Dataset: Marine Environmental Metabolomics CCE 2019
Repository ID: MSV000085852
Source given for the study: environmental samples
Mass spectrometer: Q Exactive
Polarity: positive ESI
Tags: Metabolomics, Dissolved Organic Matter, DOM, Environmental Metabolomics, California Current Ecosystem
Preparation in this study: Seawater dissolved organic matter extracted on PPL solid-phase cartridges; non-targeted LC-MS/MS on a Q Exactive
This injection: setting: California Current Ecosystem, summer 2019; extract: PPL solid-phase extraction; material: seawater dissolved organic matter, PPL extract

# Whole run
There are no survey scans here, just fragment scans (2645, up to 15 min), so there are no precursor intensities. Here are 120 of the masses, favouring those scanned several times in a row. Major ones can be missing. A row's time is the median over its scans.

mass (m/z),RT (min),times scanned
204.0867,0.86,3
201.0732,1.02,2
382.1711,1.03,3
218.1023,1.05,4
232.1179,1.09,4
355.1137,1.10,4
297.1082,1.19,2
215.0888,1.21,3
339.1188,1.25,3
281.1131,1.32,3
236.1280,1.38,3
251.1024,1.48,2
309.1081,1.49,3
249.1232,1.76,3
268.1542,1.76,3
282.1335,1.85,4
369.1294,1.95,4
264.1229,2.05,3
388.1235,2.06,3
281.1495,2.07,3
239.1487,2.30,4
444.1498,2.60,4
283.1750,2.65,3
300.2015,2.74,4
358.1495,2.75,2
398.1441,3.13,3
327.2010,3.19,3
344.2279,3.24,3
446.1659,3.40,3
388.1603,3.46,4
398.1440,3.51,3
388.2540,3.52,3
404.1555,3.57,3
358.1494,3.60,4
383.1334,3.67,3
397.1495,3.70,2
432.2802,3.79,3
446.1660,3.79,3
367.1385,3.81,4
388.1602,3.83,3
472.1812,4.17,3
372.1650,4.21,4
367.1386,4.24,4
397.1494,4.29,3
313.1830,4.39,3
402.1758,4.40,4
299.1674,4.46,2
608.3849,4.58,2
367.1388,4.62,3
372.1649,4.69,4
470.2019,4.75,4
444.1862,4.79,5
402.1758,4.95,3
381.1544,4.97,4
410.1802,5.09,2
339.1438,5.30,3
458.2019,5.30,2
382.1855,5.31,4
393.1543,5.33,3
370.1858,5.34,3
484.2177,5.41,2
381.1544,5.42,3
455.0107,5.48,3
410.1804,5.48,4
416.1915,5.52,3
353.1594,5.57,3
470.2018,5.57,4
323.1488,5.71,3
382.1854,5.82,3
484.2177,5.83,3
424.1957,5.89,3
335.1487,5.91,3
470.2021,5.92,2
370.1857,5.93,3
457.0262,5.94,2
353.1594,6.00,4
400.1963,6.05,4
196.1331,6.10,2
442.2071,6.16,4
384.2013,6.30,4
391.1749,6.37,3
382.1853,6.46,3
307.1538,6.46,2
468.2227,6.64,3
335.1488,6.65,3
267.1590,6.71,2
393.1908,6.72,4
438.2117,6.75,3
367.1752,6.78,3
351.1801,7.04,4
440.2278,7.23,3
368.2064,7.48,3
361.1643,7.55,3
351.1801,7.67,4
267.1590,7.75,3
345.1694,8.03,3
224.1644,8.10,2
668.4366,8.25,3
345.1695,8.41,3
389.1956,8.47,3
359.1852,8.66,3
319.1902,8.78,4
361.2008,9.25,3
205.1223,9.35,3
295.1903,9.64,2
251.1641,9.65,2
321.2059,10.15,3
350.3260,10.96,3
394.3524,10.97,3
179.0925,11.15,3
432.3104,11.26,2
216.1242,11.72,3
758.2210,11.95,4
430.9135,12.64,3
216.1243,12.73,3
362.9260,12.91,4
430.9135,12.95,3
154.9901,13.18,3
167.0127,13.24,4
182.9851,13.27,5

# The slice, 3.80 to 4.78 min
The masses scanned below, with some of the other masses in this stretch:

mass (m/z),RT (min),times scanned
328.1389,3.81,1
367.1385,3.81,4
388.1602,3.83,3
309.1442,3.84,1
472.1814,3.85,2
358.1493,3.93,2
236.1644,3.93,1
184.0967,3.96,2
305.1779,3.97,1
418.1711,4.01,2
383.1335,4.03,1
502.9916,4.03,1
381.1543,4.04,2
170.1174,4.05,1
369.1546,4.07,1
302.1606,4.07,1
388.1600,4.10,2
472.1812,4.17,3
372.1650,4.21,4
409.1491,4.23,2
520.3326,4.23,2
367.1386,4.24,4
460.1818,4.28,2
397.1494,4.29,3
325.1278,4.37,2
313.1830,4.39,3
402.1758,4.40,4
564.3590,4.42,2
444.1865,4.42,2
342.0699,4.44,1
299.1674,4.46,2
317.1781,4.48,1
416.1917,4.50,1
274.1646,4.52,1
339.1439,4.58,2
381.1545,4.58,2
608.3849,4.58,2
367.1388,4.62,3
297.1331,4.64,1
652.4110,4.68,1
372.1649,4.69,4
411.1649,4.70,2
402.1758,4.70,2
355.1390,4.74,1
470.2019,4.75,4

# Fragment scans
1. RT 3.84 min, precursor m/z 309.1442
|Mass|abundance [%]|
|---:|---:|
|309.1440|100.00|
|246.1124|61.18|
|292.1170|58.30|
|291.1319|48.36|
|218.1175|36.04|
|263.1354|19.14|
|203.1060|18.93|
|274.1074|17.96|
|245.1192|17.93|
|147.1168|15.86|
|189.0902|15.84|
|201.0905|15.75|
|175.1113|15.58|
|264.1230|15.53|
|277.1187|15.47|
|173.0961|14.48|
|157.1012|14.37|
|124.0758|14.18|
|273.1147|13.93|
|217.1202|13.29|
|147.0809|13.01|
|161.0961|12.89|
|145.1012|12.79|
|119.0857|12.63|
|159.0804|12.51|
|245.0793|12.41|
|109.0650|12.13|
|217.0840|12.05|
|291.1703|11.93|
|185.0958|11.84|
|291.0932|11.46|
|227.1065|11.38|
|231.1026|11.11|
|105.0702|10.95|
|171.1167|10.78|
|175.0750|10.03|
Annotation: The ion is C15H21N2O5+. A better scan would help confirm this.
Peaks: 309.1440 precursor; 277.1187 C14H17N2O4+ (loss of CH4O); 274.1074 C15H16NO4+ (loss of H2O + NH3); 264.1230 C14H18NO4+ (loss of CH3NO); 246.1124 C14H16NO3+ (loss of CH5NO2); 231.1026 C14H15O3+ (loss of CH6N2O2); 218.1175 C13H16NO2+ (loss of C2H5NO3); 185.0958 C13H13O+ (loss of C2H8N2O4); 175.1113 C12H15O+ (loss of C3H6N2O4); 175.0750 C11H11O2+ (loss of C4H10N2O3); 171.1167 C13H15+ (loss of C2H6N2O5); 159.0804 C11H11O+ (loss of C4H10N2O4); 147.1168 C11H15+ (loss of C4H6N2O5); 147.0809 C10H11O+ (loss of C5H10N2O4); 124.0758 C7H10NO+ (loss of C8H11NO4); 119.0857 C9H11+ (loss of C6H10N2O5); 109.0650 C7H9O+; 105.0702 C8H9+

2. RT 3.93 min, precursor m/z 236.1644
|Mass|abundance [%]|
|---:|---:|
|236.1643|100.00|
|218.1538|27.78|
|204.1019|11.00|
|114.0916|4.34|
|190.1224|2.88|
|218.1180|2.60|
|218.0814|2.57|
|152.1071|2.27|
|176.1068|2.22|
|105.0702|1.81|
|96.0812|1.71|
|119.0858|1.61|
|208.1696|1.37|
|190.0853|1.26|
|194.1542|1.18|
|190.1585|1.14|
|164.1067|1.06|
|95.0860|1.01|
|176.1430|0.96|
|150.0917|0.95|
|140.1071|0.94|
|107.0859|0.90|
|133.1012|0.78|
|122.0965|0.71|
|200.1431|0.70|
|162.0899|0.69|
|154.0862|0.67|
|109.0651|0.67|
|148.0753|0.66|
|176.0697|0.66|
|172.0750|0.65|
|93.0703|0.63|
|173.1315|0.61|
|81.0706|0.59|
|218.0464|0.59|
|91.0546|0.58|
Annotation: The ion is C14H22NO2+.
Peaks: 236.1643 precursor; 218.1538 C14H20NO+ (loss of H2O); 208.1696 C13H22NO+ (loss of CO); 194.1542 C12H20NO+ (loss of C2H2O); 190.1224 C12H16NO+ (loss of C2H6O); 176.1068 C11H14NO+ (loss of C3H8O); 152.1071 C9H14NO+ (loss of C5H8O); 119.0858 C9H11+ (loss of C5H11NO2); 114.0916 C6H12NO+ (loss of C8H10O); 105.0702 C8H9+ (loss of C6H13NO2); 96.0812 C6H10N+ (loss of C8H12O2)

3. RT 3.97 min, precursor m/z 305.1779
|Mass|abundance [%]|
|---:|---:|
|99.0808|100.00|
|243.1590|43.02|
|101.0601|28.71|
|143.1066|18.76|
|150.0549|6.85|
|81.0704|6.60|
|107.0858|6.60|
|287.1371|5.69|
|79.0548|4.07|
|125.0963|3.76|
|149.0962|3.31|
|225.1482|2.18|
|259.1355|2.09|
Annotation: By mass alone: 143.1066 C8H15O2+, 107.0858 C8H11+, 101.0601 C5H9O2+, 99.0808 C6H11O+, 81.0704 C6H9+. Formula: undetermined. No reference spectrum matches.

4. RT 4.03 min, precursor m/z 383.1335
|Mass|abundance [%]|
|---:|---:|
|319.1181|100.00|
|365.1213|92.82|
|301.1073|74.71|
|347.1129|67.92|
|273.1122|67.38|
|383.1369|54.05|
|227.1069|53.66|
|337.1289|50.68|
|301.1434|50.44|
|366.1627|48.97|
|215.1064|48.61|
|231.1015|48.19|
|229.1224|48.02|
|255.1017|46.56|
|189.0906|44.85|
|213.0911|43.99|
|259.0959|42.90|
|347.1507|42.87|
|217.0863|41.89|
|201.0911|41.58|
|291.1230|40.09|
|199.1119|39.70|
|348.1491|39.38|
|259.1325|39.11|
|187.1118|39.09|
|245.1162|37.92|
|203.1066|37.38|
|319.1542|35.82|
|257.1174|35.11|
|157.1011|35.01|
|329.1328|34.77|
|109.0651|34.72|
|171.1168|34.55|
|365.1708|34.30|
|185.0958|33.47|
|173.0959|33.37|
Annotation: C18H23O9+; most likely C18H22O9 as [M+H]+. No structure assigned.
Peaks: 383.1369 precursor; 347.1129 C18H19O7+ (loss of 2 H2O); 337.1289 C17H21O7+ (loss of CH2O2); 319.1181 C17H19O6+ (loss of CH2O2 + H2O); 301.1073 C17H17O5+; 291.1230 C16H19O5+ (loss of C2H4O4); 273.1122 C16H17O4+ (loss of C2H6O5); 259.1325 C16H19O3+ (loss of C2H4O6); 257.1174 C16H17O3+ (loss of C2H6O6); 255.1017 C16H15O3+; 231.1015 C14H15O3+ (loss of C4H8O6); 229.1224 C15H17O2+ (loss of C3H6O7); 227.1069 C15H15O2+ (loss of C3H8O7); 217.0863 C13H13O3+ (loss of C5H10O6); 215.1064 C14H15O2+ (loss of C4H8O7); 213.0911 C14H13O2+ (loss of C4H10O7); 203.1066 C13H15O2+ (loss of C5H8O7); 201.0911 C13H13O2+ (loss of C5H10O7); 199.1119 C14H15O+ (loss of C4H8O8); 189.0906 C12H13O2+ (loss of C6H10O7); 187.1118 C13H15O+ (loss of C5H8O8); 185.0958 C13H13O+ (loss of C5H10O8); 171.1168 C13H15+; 109.0651 C7H9O+

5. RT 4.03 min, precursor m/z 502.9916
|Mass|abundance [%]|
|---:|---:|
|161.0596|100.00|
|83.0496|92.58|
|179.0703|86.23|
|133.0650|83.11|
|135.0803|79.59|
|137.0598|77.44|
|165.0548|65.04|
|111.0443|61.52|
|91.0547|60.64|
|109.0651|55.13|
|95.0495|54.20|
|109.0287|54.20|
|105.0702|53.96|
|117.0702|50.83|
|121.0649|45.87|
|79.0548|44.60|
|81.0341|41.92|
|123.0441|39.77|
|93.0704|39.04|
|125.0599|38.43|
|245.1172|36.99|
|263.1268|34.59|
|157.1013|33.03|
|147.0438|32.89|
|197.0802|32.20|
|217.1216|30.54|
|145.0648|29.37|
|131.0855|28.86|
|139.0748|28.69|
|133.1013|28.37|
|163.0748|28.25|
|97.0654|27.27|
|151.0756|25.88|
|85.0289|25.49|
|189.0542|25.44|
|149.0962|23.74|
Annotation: By mass alone: 149.0962 C10H13O+, 145.0648 C10H9O+, 131.0855 C10H11+, 125.0599 C7H9O2+, 123.0441 C7H7O2+, 121.0649 C8H9O+, 117.0702 C9H9+, 111.0443 C6H7O2+, 109.0651 C7H9O+, 109.0287 C6H5O2+, 105.0702 C8H9+, 97.0654 C6H9O+, 95.0495 C6H7O+, 93.0704 C7H9+, 91.0547 C7H7+, 85.0289 C4H5O2+, 83.0496 C5H7O+, 81.0341 C5H5O+, 79.0548 C6H7+. Possible markers: 91.0547 (benzyl or tropylium). Formula: undetermined. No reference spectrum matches.

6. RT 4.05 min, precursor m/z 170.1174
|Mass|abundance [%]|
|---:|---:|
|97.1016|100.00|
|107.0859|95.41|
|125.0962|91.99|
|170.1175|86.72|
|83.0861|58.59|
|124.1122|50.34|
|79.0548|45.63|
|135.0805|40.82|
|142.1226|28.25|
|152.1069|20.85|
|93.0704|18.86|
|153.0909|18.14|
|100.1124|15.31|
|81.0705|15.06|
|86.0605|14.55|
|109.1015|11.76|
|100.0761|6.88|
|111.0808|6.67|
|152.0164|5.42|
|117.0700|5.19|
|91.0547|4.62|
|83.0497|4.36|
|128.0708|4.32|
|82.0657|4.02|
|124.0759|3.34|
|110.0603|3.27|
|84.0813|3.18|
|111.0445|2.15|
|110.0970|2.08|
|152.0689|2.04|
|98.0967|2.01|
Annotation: The ion is C9H16NO2+.
Peaks: 170.1175 precursor; 153.0909 C9H13O2+ (loss of NH3); 152.1069 C9H14NO+ (loss of H2O); 142.1226 C8H16NO+ (loss of CO); 128.0708 C6H10NO2+ (loss of C3H6); 125.0962 C8H13O+ (loss of CH3NO); 124.1122 C8H14N+ (loss of CH2O2); 117.0700 C9H9+ (loss of 2 H2O + NH3); 111.0808 C7H11O+ (loss of C2H5NO); 109.1015 C8H13+ (loss of CH3NO2); 107.0859 C8H11+ (loss of CH5NO2); 100.1124 C6H14N+ (loss of C3H2O2); 100.0761 C5H10NO+ (loss of C4H6O); 97.1016 C7H13+ (loss of C2H3NO2); 93.0704 C7H9+ (loss of C2H7NO2); 91.0547 C7H7+; 86.0605 C4H8NO+ (loss of C5H8O); 83.0861 C6H11+ (loss of C3H5NO2); 83.0497 C5H7O+ (loss of C4H9NO); 82.0657 C5H8N+ (loss of C4H8O2); 81.0705 C6H9+ (loss of C3H7NO2); 79.0548 C6H7+ (loss of C3H9NO2)
Ranked candidates for C9H17NO3 [M+H-H2O]+: 9-amino-9-oxononanoic acid, NC(=O)CCCCCCCC(=O)O (0.10); none of these (0.90)

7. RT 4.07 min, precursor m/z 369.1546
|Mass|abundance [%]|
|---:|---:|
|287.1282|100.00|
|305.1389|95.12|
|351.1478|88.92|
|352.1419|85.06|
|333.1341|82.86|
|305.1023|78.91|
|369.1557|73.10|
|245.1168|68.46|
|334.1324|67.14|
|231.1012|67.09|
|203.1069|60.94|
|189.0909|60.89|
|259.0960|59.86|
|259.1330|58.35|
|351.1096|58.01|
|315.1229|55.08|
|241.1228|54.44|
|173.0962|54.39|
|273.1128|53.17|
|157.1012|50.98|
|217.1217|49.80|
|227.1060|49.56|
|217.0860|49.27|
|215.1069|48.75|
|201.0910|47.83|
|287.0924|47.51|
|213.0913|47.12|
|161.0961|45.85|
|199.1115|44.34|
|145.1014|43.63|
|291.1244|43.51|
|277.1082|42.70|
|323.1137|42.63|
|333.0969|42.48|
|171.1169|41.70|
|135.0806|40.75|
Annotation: C18H25O8+; most likely C18H24O8 as [M+H]+. No structure assigned.
Peaks: 369.1557 precursor; 333.1341 C18H21O6+ (loss of 2 H2O); 323.1137 C16H19O7+ (loss of C2H6O); 315.1229 C18H19O5+ (loss of 3 H2O); 305.1389 C17H21O5+ (loss of CH2O2 + H2O); 305.1023 C16H17O6+; 291.1244 C16H19O5+ (loss of C2H6O3); 287.1282 C17H19O4+; 287.0924 C16H15O5+; 277.1082 C15H17O5+ (loss of C3H8O3); 273.1128 C16H17O4+; 259.1330 C16H19O3+ (loss of C2H6O5); 241.1228 C16H17O2+; 231.1012 C14H15O3+ (loss of C4H10O5); 217.0860 C13H13O3+ (loss of C5H12O5); 215.1069 C14H15O2+ (loss of C4H10O6); 203.1069 C13H15O2+ (loss of C5H10O6); 201.0910 C13H13O2+ (loss of C5H12O6); 199.1115 C14H15O+ (loss of C4H10O7); 189.0909 C12H13O2+ (loss of C6H12O6); 171.1169 C13H15+ (loss of C5H10O8)

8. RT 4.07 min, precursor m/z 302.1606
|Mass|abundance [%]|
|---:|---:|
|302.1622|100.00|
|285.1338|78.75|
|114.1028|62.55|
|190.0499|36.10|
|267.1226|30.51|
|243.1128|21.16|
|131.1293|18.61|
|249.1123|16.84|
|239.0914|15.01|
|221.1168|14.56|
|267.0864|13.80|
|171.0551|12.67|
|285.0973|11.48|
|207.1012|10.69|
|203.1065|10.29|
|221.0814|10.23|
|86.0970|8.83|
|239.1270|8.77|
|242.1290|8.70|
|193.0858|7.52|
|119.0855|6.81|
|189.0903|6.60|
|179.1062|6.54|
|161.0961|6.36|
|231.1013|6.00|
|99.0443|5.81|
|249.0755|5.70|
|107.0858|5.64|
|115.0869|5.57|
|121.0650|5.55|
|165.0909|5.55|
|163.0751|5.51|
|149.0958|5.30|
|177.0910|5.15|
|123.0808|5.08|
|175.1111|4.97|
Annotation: Likely calcium adduct ion: CaC11H29NO4Na+.

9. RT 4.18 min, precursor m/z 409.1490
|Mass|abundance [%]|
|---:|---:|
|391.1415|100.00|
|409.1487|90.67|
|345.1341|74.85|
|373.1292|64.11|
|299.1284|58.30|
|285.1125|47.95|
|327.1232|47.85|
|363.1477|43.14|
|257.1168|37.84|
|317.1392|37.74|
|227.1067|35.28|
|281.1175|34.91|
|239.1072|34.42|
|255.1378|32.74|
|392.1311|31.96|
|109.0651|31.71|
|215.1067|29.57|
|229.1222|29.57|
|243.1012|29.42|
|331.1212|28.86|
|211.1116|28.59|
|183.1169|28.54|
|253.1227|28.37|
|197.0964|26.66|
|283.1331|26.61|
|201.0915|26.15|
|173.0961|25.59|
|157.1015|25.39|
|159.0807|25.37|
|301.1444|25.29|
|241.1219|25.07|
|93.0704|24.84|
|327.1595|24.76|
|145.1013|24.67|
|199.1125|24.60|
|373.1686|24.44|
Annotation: The ion is C20H25O9+.
Peaks: 409.1487 precursor; 373.1292 C20H21O7+ (loss of 2 H2O); 345.1341 C19H21O6+ (loss of CH2O2 + H2O); 327.1232 C19H19O5+; 317.1392 C18H21O5+ (loss of C2H4O4); 301.1444 C18H21O4+ (loss of C2H4O5); 299.1284 C18H19O4+ (loss of C2H6O5); 285.1125 C17H17O4+ (loss of C3H8O5); 283.1331 C18H19O3+ (loss of C2H6O6); 281.1175 C18H17O3+; 255.1378 C17H19O2+ (loss of C3H6O7); 253.1227 C17H17O2+ (loss of C3H8O7); 243.1012 C15H15O3+ (loss of C5H10O6); 239.1072 C16H15O2+ (loss of C4H10O7); 229.1222 C15H17O2+ (loss of C5H8O7); 227.1067 C15H15O2+ (loss of C5H10O7); 215.1067 C14H15O2+ (loss of C6H10O7); 211.1116 C15H15O+ (loss of C5H10O8); 201.0915 C13H13O2+; 199.1125 C14H15O+; 197.0964 C14H13O+; 183.1169 C14H15+; 159.0807 C11H11O+; 109.0651 C7H9O+; 93.0704 C7H9+

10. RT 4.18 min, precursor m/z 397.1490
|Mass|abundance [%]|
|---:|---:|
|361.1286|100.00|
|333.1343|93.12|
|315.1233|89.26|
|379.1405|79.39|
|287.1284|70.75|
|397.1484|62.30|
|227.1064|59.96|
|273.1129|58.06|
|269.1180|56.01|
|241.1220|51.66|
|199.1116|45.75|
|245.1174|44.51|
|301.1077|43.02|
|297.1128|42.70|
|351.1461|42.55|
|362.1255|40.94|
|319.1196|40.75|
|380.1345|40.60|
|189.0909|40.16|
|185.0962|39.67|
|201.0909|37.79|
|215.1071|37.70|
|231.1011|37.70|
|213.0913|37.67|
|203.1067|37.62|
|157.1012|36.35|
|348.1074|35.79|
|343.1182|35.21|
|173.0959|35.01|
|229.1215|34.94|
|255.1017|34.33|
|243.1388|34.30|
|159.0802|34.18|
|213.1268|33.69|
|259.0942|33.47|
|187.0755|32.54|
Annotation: C19H25O9+; most likely C19H24O9 as [M+H]+. No structure assigned.
Peaks: 397.1484 precursor; 379.1405 C19H23O8+ (loss of H2O); 361.1286 C19H21O7+ (loss of 2 H2O); 343.1182 C19H19O6+ (loss of 3 H2O); 333.1343 C18H21O6+ (loss of CH2O2 + H2O); 315.1233 C18H19O5+; 301.1077 C17H17O5+; 297.1128 C18H17O4+; 287.1284 C17H19O4+ (loss of C2H6O5); 273.1129 C16H17O4+ (loss of C3H8O5); 269.1180 C17H17O3+; 255.1017 C16H15O3+; 245.1174 C15H17O3+ (loss of C4H8O6); 243.1388 C16H19O2+ (loss of C3H6O7); 241.1220 C16H17O2+ (loss of C3H8O7); 227.1064 C15H15O2+ (loss of C4H10O7); 215.1071 C14H15O2+ (loss of C5H10O7); 213.0913 C14H13O2+ (loss of C5H12O7); 203.1067 C13H15O2+ (loss of C6H10O7); 201.0909 C13H13O2+ (loss of C6H12O7); 199.1116 C14H15O+ (loss of C5H10O8); 189.0909 C12H13O2+; 187.0755 C12H11O2+; 185.0962 C13H13O+; 159.0802 C11H11O+

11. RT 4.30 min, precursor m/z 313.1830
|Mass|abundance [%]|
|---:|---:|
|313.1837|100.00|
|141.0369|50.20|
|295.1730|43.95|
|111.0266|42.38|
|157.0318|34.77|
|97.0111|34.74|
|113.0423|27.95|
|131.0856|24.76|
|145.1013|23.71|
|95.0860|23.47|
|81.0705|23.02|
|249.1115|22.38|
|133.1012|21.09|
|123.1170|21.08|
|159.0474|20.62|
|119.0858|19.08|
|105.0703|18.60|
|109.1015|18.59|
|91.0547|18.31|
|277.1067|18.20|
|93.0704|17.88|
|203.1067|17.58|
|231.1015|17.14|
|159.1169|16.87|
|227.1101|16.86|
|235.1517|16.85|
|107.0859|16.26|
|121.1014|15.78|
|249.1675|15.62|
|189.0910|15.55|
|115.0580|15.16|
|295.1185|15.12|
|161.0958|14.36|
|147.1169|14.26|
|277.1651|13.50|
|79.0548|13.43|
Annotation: Tentative composition C17H29O3S+. A better scan would help confirm this.
Peaks: 313.1837 precursor; 295.1730 C17H27O2S+ (loss of H2O); 249.1675 C16H25S+ (loss of CH2O2 + H2O); 235.1517 C15H23S+ (loss of C2H6O3); 227.1101 C12H19O2S+ (loss of C5H10O); 159.0474 C7H11O2S+ (loss of C10H18O); 157.0318 C7H9O2S+ (loss of C10H20O); 147.1169 C11H15+ (loss of C6H14O3S); 141.0369 C7H9OS+ (loss of C10H20O2); 131.0856 C10H11+; 123.1170 C9H15+ (loss of C8H14O3S); 119.0858 C9H11+ (loss of C8H18O3S); 115.0580 C6H11S+ (loss of C11H18O3); 113.0423 C6H9S+; 111.0266 C6H7S+; 109.1015 C8H13+; 107.0859 C8H11+; 105.0703 C8H9+; 97.0111 C5H5S+; 95.0860 C7H11+; 93.0704 C7H9+; 91.0547 C7H7+; 81.0705 C6H9+; 79.0548 C6H7+

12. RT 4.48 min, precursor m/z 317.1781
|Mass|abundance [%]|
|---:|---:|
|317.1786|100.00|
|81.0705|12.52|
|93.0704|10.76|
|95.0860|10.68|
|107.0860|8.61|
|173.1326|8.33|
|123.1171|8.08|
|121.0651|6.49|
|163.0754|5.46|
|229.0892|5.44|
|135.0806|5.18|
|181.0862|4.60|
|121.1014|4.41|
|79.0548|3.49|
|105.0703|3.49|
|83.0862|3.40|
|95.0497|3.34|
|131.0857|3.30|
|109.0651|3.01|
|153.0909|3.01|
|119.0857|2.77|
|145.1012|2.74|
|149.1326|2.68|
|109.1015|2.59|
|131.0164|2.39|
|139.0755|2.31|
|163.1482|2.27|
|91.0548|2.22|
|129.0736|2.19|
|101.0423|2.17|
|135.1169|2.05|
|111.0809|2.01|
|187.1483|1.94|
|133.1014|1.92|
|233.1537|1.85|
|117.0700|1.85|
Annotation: Tentative formulas, best first: C16H29O4S+ 0.90. The first would be C16H28O4S as [M+H]+. Assuming C16H29O4S+: fragment formulas: 233.1537 C15H21O2+, 229.0892 C11H17O3S+, 187.1483 C14H19+, 181.0862 C10H13O3+, 173.1326 C13H17+, 163.1482 C12H19+, 163.0754 C10H11O2+, 153.0909 C9H13O2+, 149.1326 C11H17+, 139.0755 C8H11O2+, 135.1169 C10H15+, 131.0857 C10H11+, 131.0164 C5H7O2S+, 129.0736 C7H13S+, 123.1171 C9H15+, 121.0651 C8H9O+, 119.0857 C9H11+, 117.0700 C9H9+, 111.0809 C7H11O+, 109.1015 C8H13+, 109.0651 C7H9O+, 107.0860 C8H11+, 105.0703 C8H9+, 101.0423 C5H9S+, 95.0860 C7H11+, 95.0497 C6H7O+, 93.0704 C7H9+, 91.0548 C7H7+, 83.0862 C6H11+, 81.0705 C6H9+, 79.0548 C6H7+. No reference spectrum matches.

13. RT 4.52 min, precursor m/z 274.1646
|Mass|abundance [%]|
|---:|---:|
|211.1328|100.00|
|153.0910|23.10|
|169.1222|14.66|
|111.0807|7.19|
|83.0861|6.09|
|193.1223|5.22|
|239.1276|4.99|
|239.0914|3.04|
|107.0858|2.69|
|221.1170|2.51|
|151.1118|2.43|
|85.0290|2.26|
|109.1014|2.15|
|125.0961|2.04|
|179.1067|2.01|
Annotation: C13H24NO5+; most likely C13H20O5 as [M+NH4]+. No structure assigned.
Peaks: 239.1276 C13H19O4+ (loss of H2O + NH3); 211.1328 C12H19O3+ (loss of CH5NO2); 193.1223 C12H17O2+; 169.1222 C10H17O2+ (loss of C3H7NO3); 153.0910 C9H13O2+ (loss of C4H11NO3); 111.0807 C7H11O+ (loss of C6H13NO4); 83.0861 C6H11+ (loss of C7H13NO5)

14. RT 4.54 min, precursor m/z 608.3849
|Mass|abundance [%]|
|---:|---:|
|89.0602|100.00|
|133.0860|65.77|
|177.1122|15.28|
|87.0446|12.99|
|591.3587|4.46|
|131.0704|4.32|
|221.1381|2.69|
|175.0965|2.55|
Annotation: [M+NH4]+ of C26H54O14. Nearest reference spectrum HO-PEG13-OH, O(CCOCCOCCOCCOCCOCCO)CCOCCOCCOCCOCCOCCOCCO; the fit is partial, so an isomer is as likely.
Peaks: 221.1381 C10H21O5+; 177.1122 C8H17O4+; 89.0602 C4H9O2+; 87.0446 C4H7O2+

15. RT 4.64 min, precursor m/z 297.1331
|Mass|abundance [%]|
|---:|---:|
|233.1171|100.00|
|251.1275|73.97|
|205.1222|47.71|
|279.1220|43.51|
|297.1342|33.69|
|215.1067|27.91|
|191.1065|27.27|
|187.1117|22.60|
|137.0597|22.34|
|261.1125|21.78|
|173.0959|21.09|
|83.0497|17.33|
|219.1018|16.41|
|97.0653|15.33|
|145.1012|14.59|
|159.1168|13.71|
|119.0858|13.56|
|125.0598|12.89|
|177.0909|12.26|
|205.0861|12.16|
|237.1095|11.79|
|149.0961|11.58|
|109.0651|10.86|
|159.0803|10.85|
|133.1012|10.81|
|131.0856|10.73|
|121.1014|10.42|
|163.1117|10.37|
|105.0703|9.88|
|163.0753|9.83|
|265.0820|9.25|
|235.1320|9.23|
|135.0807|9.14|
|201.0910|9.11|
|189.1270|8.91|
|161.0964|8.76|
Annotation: C15H21O6+; most likely C15H20O6 as [M+H]+. No structure assigned.
Peaks: 297.1342 precursor; 261.1125 C15H17O4+ (loss of 2 H2O); 251.1275 C14H19O4+ (loss of CH2O2); 233.1171 C14H17O3+ (loss of CH2O2 + H2O); 219.1018 C13H15O3+ (loss of C2H6O3); 215.1067 C14H15O2+; 205.1222 C13H17O2+ (loss of C2H4O4); 205.0861 C12H13O3+ (loss of C3H8O3); 201.0910 C13H13O2+; 191.1065 C12H15O2+ (loss of C3H6O4); 189.1270 C13H17O+ (loss of C2H4O5); 187.1117 C13H15O+ (loss of C2H6O5); 177.0909 C11H13O2+ (loss of C4H8O4); 163.1117 C11H15O+ (loss of C4H6O5); 163.0753 C10H11O2+ (loss of C5H10O4); 159.0803 C11H11O+ (loss of C4H10O5); 149.0961 C10H13O+ (loss of C5H8O5); 137.0597 C8H9O2+ (loss of C7H12O4); 131.0856 C10H11+ (loss of C5H10O6); 125.0598 C7H9O2+ (loss of C8H12O4); 119.0858 C9H11+ (loss of C6H10O6); 109.0651 C7H9O+ (loss of C8H12O5); 105.0703 C8H9+ (loss of C7H12O6); 97.0653 C6H9O+; 83.0497 C5H7O+

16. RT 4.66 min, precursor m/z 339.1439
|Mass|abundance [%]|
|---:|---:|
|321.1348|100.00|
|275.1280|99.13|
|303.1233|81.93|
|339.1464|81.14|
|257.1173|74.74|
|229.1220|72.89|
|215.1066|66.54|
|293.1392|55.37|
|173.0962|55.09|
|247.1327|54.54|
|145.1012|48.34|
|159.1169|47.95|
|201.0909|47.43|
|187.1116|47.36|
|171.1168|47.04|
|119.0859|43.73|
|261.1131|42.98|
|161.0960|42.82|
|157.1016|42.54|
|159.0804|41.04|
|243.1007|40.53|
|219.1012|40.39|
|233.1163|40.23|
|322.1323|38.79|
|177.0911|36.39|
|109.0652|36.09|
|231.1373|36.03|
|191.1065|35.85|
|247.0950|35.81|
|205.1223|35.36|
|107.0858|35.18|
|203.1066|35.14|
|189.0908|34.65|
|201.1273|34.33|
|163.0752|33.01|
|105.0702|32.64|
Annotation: The ion is C17H23O7+.
Peaks: 339.1464 precursor; 321.1348 C17H21O6+ (loss of H2O); 303.1233 C17H19O5+ (loss of 2 H2O); 293.1392 C16H21O5+ (loss of CH2O2); 275.1280 C16H19O4+ (loss of CH2O2 + H2O); 261.1131 C15H17O4+ (loss of C2H6O3); 257.1173 C16H17O3+; 247.1327 C15H19O3+ (loss of C2H4O4); 229.1220 C15H17O2+ (loss of C2H6O5); 219.1012 C13H15O3+ (loss of C4H8O4); 215.1066 C14H15O2+ (loss of C3H8O5); 205.1223 C13H17O2+ (loss of C4H6O5); 203.1066 C13H15O2+ (loss of C4H8O5); 201.1273 C14H17O+ (loss of C3H6O6); 201.0909 C13H13O2+ (loss of C4H10O5); 191.1065 C12H15O2+ (loss of C5H8O5); 189.0908 C12H13O2+ (loss of C5H10O5); 187.1116 C13H15O+ (loss of C4H8O6); 177.0911 C11H13O2+ (loss of C6H10O5); 171.1168 C13H15+ (loss of C4H8O7); 163.0752 C10H11O2+ (loss of C7H12O5); 159.0804 C11H11O+ (loss of C6H12O6); 119.0859 C9H11+; 109.0652 C7H9O+; 107.0858 C8H11+; 105.0702 C8H9+

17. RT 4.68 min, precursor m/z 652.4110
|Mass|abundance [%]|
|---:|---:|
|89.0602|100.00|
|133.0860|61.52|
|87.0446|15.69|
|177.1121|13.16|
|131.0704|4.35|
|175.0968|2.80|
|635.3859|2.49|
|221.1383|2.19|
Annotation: Formula C28H58O15, ion [M+NH4]+. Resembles HO-PEG14-OH (OCCOCCOCCOCCOCCOCCOCCOCCOCCOCCOCCOCCOCCOCCO) but not peak for peak; possibly an isomer.
Peaks: 635.3859 C28H59O15+ (loss of NH3); 221.1383 C10H21O5+; 177.1121 C8H17O4+; 175.0968 C8H15O4+; 131.0704 C6H11O3+; 89.0602 C4H9O2+; 87.0446 C4H7O2+

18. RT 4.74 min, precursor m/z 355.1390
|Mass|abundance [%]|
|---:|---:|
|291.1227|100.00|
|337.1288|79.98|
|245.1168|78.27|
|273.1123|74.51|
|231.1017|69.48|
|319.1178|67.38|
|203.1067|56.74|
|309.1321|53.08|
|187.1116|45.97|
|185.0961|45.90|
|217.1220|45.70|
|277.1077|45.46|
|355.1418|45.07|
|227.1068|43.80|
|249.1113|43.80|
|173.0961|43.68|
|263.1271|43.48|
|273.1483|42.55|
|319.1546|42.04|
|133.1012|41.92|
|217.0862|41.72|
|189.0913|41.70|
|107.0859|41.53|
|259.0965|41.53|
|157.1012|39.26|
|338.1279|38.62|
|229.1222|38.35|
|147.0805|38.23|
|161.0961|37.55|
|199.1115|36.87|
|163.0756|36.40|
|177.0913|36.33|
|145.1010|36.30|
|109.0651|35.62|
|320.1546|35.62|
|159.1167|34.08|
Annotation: C17H23O8+; most likely C17H22O8 as [M+H]+. No structure assigned.
Peaks: 355.1418 precursor; 337.1288 C17H21O7+ (loss of H2O); 319.1178 C17H19O6+ (loss of 2 H2O); 291.1227 C16H19O5+ (loss of CH2O2 + H2O); 277.1077 C15H17O5+ (loss of C2H6O3); 273.1123 C16H17O4+; 259.0965 C15H15O4+; 231.1017 C14H15O3+ (loss of C3H8O5); 229.1222 C15H17O2+ (loss of C2H6O6); 227.1068 C15H15O2+; 217.1220 C14H17O2+ (loss of C3H6O6); 217.0862 C13H13O3+ (loss of C4H10O5); 203.1067 C13H15O2+ (loss of C4H8O6); 199.1115 C14H15O+ (loss of C3H8O7); 189.0913 C12H13O2+ (loss of C5H10O6); 187.1116 C13H15O+ (loss of C4H8O7); 185.0961 C13H13O+ (loss of C4H10O7); 177.0913 C11H13O2+ (loss of C6H10O6); 163.0756 C10H11O2+ (loss of C7H12O6); 147.0805 C10H11O+; 109.0651 C7H9O+; 107.0859 C8H11+

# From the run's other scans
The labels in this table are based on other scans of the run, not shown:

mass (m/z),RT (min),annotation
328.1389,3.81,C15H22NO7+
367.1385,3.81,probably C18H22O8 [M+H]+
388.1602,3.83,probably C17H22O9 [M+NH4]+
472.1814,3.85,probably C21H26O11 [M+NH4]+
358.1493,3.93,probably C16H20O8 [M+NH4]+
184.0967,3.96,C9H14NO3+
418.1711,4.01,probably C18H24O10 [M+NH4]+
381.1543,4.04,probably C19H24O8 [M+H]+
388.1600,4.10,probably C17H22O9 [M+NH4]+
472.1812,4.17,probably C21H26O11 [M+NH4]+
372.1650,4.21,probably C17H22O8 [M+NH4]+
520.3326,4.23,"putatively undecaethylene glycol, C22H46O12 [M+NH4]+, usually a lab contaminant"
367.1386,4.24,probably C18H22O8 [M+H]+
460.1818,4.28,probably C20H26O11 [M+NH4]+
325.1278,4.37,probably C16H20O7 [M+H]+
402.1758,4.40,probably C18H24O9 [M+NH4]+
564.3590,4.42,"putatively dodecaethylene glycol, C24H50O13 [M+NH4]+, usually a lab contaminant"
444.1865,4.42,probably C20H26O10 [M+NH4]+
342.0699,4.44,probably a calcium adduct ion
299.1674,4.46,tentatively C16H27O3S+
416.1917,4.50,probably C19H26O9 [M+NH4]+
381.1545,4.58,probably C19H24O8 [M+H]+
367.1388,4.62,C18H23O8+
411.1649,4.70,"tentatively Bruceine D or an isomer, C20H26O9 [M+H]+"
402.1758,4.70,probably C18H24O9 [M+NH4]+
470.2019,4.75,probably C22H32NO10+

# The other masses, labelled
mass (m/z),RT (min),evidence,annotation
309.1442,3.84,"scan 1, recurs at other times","probably C15H21N2O5+ (perhaps background, or a peak's tail)"
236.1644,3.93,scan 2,C14H22NO2+
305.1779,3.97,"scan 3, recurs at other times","unassigned (perhaps background, or a peak's tail)"
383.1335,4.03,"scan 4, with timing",probably [M+H-H2O]+ of the molecule that gives 418.1711 (C18H24O10)
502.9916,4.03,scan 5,unassigned
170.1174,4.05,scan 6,C9H16NO2+
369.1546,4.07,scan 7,probably C18H24O8 [M+H]+
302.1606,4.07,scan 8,probably a calcium adduct ion
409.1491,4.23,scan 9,C20H25O9+
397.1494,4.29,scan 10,probably C19H24O9 [M+H]+
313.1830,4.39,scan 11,tentatively C17H29O3S+
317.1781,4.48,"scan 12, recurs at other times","unassigned (perhaps background, or a peak's tail)"
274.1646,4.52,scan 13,probably C13H20O5 [M+NH4]+
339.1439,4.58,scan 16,C17H23O7+
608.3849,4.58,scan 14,"tentatively HO-PEG13-OH or an isomer, C26H54O14 [M+NH4]+, usually a lab contaminant"
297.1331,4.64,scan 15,probably C15H20O6 [M+H]+
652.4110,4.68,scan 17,"tentatively HO-PEG14-OH or an isomer, C28H58O15 [M+NH4]+, usually a lab contaminant"
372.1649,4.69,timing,probably [M+NH4]+ of the molecule that gives 355.1390 (C17H22O8)
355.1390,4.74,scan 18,probably C17H22O8 [M+H]+

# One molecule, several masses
- At 4.01 min, 2 masses probably come from one molecule, C18H24O10: 418.1711 [M+NH4]+ and 383.1335 [M+H-H2O]+.
- At 4.74 min, 2 masses probably come from one molecule, C17H22O8: 355.1390 [M+H]+ and 372.1649 [M+NH4]+.